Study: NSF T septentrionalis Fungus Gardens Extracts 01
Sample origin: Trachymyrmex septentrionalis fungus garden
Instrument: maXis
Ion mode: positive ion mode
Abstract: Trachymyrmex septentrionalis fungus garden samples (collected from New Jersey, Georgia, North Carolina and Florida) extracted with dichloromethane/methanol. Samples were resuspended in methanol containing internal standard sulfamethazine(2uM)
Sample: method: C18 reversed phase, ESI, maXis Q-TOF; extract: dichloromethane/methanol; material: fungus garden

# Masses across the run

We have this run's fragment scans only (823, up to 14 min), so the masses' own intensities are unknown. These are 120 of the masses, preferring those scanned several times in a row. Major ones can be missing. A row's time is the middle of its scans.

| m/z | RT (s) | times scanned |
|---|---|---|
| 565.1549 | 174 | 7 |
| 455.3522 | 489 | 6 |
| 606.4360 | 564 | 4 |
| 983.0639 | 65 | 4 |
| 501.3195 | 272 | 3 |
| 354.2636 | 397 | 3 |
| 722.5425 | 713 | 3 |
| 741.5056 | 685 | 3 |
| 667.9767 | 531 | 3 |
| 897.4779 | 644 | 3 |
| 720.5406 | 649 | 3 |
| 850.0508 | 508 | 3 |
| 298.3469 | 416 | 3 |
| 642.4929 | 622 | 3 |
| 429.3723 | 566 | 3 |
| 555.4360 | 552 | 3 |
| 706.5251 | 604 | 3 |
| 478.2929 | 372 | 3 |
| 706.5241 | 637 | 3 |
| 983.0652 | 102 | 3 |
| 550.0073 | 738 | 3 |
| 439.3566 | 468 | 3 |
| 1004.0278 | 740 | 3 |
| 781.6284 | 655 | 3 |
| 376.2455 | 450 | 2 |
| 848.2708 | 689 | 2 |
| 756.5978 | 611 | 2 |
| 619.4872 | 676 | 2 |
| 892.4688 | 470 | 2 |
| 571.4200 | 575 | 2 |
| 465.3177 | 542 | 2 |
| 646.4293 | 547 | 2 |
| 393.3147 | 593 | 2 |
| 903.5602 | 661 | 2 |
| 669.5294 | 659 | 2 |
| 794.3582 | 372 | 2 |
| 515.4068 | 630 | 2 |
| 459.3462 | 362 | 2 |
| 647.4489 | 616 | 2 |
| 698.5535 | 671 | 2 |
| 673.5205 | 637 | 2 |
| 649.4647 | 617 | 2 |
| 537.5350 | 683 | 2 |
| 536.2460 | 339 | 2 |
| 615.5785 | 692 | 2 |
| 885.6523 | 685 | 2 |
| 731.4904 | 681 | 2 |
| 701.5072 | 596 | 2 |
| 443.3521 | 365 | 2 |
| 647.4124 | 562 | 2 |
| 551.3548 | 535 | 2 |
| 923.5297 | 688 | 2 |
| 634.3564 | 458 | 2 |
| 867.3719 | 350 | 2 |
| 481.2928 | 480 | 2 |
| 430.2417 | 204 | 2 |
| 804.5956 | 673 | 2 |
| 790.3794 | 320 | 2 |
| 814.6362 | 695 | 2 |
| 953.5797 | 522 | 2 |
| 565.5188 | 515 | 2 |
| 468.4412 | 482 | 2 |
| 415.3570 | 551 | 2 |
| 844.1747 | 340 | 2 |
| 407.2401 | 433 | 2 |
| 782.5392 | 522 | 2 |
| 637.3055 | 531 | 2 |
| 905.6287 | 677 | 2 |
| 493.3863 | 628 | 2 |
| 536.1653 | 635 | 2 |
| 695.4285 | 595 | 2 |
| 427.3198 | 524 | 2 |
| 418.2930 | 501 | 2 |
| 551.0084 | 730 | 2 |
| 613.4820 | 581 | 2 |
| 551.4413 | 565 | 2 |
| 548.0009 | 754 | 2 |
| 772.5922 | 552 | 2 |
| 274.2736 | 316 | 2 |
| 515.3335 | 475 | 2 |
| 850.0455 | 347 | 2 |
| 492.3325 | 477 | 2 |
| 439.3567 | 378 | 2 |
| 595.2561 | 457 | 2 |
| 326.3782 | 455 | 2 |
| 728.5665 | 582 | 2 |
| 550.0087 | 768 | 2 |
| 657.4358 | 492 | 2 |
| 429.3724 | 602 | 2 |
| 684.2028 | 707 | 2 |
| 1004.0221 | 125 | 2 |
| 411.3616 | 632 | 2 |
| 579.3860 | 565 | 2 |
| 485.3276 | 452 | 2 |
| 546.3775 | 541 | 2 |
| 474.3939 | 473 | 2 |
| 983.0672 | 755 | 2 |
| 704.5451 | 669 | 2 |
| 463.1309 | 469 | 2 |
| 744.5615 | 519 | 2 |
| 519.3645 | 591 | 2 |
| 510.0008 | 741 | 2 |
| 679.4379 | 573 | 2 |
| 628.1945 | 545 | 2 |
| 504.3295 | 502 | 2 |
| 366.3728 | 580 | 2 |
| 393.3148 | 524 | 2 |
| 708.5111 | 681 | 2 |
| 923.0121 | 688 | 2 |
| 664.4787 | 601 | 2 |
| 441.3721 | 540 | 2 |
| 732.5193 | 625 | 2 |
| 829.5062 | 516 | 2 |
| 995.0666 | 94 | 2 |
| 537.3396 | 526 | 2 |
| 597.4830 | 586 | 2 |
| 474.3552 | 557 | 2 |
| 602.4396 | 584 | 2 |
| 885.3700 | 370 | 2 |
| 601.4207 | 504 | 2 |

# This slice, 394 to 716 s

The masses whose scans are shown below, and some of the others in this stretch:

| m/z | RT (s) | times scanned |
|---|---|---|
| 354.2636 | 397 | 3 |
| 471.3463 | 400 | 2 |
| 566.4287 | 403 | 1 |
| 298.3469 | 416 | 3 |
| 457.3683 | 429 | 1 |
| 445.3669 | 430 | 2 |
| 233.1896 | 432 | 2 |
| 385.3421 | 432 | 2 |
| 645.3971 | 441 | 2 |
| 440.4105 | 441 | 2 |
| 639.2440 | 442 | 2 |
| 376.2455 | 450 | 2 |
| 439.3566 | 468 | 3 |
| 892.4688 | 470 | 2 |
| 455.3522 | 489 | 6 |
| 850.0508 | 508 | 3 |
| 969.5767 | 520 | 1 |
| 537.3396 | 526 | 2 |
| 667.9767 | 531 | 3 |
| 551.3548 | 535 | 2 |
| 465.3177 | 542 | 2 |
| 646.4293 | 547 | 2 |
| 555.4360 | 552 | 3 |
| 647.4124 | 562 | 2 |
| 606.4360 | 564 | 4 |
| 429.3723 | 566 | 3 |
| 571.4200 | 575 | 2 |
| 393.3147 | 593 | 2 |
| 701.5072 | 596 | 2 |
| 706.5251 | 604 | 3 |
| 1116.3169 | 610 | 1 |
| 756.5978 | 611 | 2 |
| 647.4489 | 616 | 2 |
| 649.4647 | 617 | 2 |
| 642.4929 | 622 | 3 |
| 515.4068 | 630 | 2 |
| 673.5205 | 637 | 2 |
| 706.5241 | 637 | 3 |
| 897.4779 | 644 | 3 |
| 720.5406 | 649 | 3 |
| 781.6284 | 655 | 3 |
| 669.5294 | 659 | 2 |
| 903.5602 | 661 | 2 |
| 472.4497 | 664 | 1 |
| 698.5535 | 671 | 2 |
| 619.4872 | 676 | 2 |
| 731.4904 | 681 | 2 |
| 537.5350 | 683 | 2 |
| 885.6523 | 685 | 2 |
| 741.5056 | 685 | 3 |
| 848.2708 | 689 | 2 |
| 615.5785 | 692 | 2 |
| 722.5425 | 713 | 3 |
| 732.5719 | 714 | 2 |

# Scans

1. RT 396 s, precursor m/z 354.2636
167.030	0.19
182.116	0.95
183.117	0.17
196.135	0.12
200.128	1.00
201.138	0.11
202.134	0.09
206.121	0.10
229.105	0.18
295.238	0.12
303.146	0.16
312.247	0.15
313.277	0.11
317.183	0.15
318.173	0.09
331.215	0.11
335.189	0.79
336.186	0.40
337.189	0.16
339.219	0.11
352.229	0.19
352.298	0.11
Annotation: The ion is C20H36NO4+. Much of the strong signal is not assigned to this ion.

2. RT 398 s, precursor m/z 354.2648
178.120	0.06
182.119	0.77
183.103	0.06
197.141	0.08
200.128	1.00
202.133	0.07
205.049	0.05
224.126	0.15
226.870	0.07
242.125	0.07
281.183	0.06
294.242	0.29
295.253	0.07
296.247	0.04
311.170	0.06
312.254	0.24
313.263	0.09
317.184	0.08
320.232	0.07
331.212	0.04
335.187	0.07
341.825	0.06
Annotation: Mass differences fit C2H2O to 312.254. Ion formula probably C20H36NO4+. This scan alone may not settle the call. Estimated probability 0.87.

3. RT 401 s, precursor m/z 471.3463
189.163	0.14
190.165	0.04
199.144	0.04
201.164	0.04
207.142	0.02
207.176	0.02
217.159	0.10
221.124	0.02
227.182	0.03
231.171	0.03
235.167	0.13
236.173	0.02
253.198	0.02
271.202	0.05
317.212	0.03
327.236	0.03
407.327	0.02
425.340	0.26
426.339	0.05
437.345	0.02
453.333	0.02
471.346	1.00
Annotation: Mass differences fit CH2O2 to 425.340. The ion is C30H47O4+. This scan alone may not settle the call. Estimated probability 0.97.
Chance of each structure for C30H46O4 [M+H]+: enoxolone, CC1(C(=O)O)CCC2(C)CCC3(C)C(=CC(=O)C4C5(C)CCC(O)C(C)(C)C5CCC43C)C2C1, p=0.21; Obtusilin, CC1CCC2(C(=O)O)CCC3(C)C(=CC(=O)C4C5(C)CCC(O)C(C)(C)C5CCC43C)C2C1C, p=0.07; CC1(OC=O)CCC2(C)CCC3(C)C(=CC(=O)C4C5(C)CCC(O)C(C)(C)C5CCC43C)C2C1, p=0.05; none of these, p=0.67

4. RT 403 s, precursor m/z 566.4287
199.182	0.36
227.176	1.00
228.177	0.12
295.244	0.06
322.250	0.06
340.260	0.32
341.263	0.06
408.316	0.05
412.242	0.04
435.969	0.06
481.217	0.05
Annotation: Ion C30H56N5O5+, likely [M+H]+ of C30H55N5O5; structure open. This scan alone may not settle the call. Estimated probability 0.73.
Chance of each structure for C30H55N5O5 [M+H]+: CC(C)CC1NC(=O)C(CC(C)C)NC(=O)C(CC(C)C)NC(=O)C(CC(C)C)NC(=O)C(CC(C)C)NC1=O, p=0.13; Cyclo-(L-Ile-Leu-Leu-Leu-Leu), CCC(C)C1NC(=O)C(CC(C)C)NC(=O)C(CC(C)C)NC(=O)C(CC(C)C)NC(=O)C(CC(C)C)NC1=O, p=0.08; Viscumamide, CCC(C)C1NC(=O)C(CC(C)C)NC(=O)C(C(C)CC)NC(=O)C(CC(C)C)NC(=O)C(CC(C)C)NC1=O, p=0.07; Clavatustide C, CCC(C)C1NC(=O)C(CC(C)C)NC(=O)C(CC(C)C)NC(=O)C(CC(C)C)NC(=O)C(C(C)CC)NC1=O, p=0.05; none of these, p=0.67

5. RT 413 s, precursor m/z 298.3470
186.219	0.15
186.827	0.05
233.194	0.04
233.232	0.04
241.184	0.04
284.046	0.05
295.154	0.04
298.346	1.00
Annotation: Ion formula probably C20H44N+. This scan alone may not settle the call.

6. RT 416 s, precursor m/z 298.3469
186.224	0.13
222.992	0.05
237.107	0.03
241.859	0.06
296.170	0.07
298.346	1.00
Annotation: Ion formula probably C20H44N+.

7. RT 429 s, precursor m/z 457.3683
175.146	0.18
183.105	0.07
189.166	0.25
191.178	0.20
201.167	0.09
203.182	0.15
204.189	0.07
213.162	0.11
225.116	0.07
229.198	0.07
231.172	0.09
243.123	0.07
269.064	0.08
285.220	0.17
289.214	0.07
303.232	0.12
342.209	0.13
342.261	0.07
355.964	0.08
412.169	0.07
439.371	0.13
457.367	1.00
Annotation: Ion formula probably C30H49O3+.

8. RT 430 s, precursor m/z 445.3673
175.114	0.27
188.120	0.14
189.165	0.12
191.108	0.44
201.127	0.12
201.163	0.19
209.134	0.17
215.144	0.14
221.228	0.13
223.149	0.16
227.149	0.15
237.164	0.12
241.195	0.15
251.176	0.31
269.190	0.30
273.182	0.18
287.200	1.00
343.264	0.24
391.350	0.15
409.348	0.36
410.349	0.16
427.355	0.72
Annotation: The ion is C29H49O3+. This scan alone may not settle the call. Estimated probability 0.95.
Chance of each structure for C29H48O3 [M+H]+: 23-methylergosta-7, 22-diene-3beta, 5alpha, 6beta-triol, CC(=CC(C)C1CCC2C3=CC(O)C4(O)CC(O)CCC4(C)C3CCC21C)C(C)C(C)C, p=0.04; Schleicherastatin 5, CCC(CC(O)C(C)C1CCC2C3C(=O)C=C4CC(O)CCC4(C)C3CCC12C)C(C)C, p=0.04; globosterol, CC(C)C(C)CC=CC(C)C1CCC2C3=CC(O)C4(O)CC(O)CCC4(C)C3CCC21C, p=0.03; 24-ethylcholesta-7,22E-diene-3beta,5alpha,6beta-triol, CCC(C=CC(C)C1CCC2C3=CC(O)C4(O)CC(O)CCC4(C)C3CCC21C)C(C)C, p=0.03; none of these, p=0.86

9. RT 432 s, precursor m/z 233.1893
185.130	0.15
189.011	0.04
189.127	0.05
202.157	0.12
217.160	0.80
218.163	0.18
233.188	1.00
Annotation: Ion formula probably C16H25O+.

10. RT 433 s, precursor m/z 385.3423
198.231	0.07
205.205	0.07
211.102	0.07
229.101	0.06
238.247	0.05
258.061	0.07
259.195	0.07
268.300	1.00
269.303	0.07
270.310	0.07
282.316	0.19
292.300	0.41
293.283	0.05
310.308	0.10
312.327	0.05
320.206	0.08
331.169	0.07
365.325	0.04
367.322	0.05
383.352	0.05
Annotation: Ion formula probably C22H45N2O3+. This scan alone may not settle the call. Estimated probability 0.80.

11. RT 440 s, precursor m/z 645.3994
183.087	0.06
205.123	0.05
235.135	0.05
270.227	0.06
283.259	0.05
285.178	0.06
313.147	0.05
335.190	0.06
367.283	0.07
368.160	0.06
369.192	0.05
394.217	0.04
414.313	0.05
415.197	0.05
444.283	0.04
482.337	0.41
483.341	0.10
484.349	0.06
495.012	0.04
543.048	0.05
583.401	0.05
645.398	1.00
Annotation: Ion formula probably C35H58NaO9+. This scan alone may not settle the call. Estimated probability 0.77.

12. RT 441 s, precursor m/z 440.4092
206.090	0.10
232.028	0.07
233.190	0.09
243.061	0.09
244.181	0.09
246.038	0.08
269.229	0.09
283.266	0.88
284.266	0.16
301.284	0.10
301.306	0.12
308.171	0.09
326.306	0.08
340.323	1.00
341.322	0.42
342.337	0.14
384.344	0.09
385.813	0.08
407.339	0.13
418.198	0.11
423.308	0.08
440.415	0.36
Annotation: Ion formula probably C27H54NO3+.

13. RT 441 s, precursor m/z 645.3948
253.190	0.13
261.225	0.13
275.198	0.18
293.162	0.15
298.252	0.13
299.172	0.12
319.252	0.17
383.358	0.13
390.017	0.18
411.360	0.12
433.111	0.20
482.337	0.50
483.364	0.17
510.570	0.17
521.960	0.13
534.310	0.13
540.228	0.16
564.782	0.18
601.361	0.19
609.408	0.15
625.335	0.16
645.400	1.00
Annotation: Ion formula probably C35H58NaO9+. This scan alone may not settle the call. Much of the strong signal is not assigned to this ion.

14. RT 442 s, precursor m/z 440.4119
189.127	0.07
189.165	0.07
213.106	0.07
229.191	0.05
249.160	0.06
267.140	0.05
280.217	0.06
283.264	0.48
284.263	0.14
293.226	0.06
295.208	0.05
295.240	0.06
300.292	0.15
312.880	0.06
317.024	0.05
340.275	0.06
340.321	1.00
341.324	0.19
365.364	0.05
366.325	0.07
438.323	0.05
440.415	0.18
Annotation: Ion formula probably C27H54NO3+. This scan alone may not settle the call. Estimated probability 0.79.

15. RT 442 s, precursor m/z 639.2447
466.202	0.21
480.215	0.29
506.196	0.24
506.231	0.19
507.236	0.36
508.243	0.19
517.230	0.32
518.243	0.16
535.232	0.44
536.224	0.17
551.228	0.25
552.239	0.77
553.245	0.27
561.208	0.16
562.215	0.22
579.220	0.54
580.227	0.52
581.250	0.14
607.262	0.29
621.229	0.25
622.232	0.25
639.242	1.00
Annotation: Ion C35H35N4O8+, likely [M+H]+ of C35H34N4O8; structure open.

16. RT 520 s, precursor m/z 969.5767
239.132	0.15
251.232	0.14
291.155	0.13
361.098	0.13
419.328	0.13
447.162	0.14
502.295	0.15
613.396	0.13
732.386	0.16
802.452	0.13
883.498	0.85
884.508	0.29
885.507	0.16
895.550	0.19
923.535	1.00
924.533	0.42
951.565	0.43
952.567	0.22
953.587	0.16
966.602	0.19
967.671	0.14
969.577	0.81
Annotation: Mass differences fit H2O to 951.565, C2H6O to 923.535. No confident formula. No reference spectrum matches.

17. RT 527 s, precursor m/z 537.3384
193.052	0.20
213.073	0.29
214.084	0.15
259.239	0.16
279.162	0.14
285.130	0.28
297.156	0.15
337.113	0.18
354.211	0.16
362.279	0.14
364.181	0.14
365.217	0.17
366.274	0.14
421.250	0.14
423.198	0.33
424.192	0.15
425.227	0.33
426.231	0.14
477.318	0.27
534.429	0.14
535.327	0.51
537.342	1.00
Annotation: Mass differences fit C2H4O2 to 477.318. No confident formula. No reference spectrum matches.

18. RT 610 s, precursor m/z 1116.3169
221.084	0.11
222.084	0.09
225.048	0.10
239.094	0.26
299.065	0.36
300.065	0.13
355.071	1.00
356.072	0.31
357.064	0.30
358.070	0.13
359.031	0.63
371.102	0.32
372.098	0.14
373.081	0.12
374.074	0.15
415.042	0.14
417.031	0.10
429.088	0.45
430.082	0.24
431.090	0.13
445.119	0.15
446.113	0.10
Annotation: Reads as siloxane background ion. Estimated probability 0.95.

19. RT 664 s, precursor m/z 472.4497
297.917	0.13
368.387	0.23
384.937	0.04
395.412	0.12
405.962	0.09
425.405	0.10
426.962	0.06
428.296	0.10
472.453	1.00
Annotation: Ion formula probably C32H58NO+.

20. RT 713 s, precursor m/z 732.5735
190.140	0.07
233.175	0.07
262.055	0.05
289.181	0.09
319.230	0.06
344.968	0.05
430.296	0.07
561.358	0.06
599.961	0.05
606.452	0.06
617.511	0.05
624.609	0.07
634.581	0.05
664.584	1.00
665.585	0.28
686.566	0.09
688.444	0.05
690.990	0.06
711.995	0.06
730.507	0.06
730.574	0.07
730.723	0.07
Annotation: Ion formula probably C44H78NO7+. This scan alone may not settle the call. Estimated probability 0.66.

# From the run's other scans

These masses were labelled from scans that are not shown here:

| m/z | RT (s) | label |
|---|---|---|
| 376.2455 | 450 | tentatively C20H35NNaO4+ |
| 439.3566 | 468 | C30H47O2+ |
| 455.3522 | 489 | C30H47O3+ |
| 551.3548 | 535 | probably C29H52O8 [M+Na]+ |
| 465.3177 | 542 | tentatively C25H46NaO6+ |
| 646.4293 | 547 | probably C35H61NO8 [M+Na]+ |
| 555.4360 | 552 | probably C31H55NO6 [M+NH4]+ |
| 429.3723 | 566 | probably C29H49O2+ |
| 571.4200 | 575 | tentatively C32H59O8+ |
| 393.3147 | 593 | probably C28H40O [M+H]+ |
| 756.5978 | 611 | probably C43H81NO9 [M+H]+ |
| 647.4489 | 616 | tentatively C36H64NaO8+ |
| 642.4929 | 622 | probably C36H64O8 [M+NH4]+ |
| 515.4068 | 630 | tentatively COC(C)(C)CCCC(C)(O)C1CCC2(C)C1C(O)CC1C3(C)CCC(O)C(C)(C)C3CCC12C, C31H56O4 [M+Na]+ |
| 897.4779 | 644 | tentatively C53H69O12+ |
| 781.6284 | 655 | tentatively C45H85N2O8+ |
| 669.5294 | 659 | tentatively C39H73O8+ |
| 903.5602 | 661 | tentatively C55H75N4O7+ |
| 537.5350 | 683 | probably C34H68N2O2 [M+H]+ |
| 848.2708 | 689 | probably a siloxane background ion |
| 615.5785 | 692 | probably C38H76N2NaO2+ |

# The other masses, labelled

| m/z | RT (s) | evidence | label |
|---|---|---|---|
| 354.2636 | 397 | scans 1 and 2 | probably C20H36NO4+ (the spectrum may be mixed) |
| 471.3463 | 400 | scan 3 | probably C30H47O4+ |
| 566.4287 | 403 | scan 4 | probably C30H55N5O5 [M+H]+ |
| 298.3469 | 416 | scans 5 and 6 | tentatively C20H44N+ |
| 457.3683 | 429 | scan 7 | tentatively C30H49O3+ |
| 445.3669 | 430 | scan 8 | probably C29H49O3+ |
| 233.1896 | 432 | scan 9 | tentatively C16H25O+ |
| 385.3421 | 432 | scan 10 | tentatively C22H45N2O3+ |
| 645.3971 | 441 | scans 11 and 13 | tentatively C35H58NaO9+ |
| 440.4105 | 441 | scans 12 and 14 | tentatively C27H54NO3+ |
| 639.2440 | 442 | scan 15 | probably C35H34N4O8 [M+H]+ |
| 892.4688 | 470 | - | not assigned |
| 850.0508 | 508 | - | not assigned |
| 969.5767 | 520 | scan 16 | not assigned |
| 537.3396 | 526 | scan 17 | not assigned |
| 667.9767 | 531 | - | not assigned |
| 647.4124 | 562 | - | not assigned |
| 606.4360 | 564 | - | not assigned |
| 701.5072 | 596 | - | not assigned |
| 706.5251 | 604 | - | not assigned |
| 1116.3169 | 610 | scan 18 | probably a siloxane background ion |
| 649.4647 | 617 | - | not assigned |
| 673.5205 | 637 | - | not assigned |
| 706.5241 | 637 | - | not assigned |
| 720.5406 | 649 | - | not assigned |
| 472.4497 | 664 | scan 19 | tentatively C32H58NO+ |
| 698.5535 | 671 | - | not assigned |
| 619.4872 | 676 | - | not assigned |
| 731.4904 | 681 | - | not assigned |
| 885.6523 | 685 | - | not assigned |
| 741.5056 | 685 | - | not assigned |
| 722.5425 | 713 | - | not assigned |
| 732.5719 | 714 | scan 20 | tentatively C44H78NO7+ |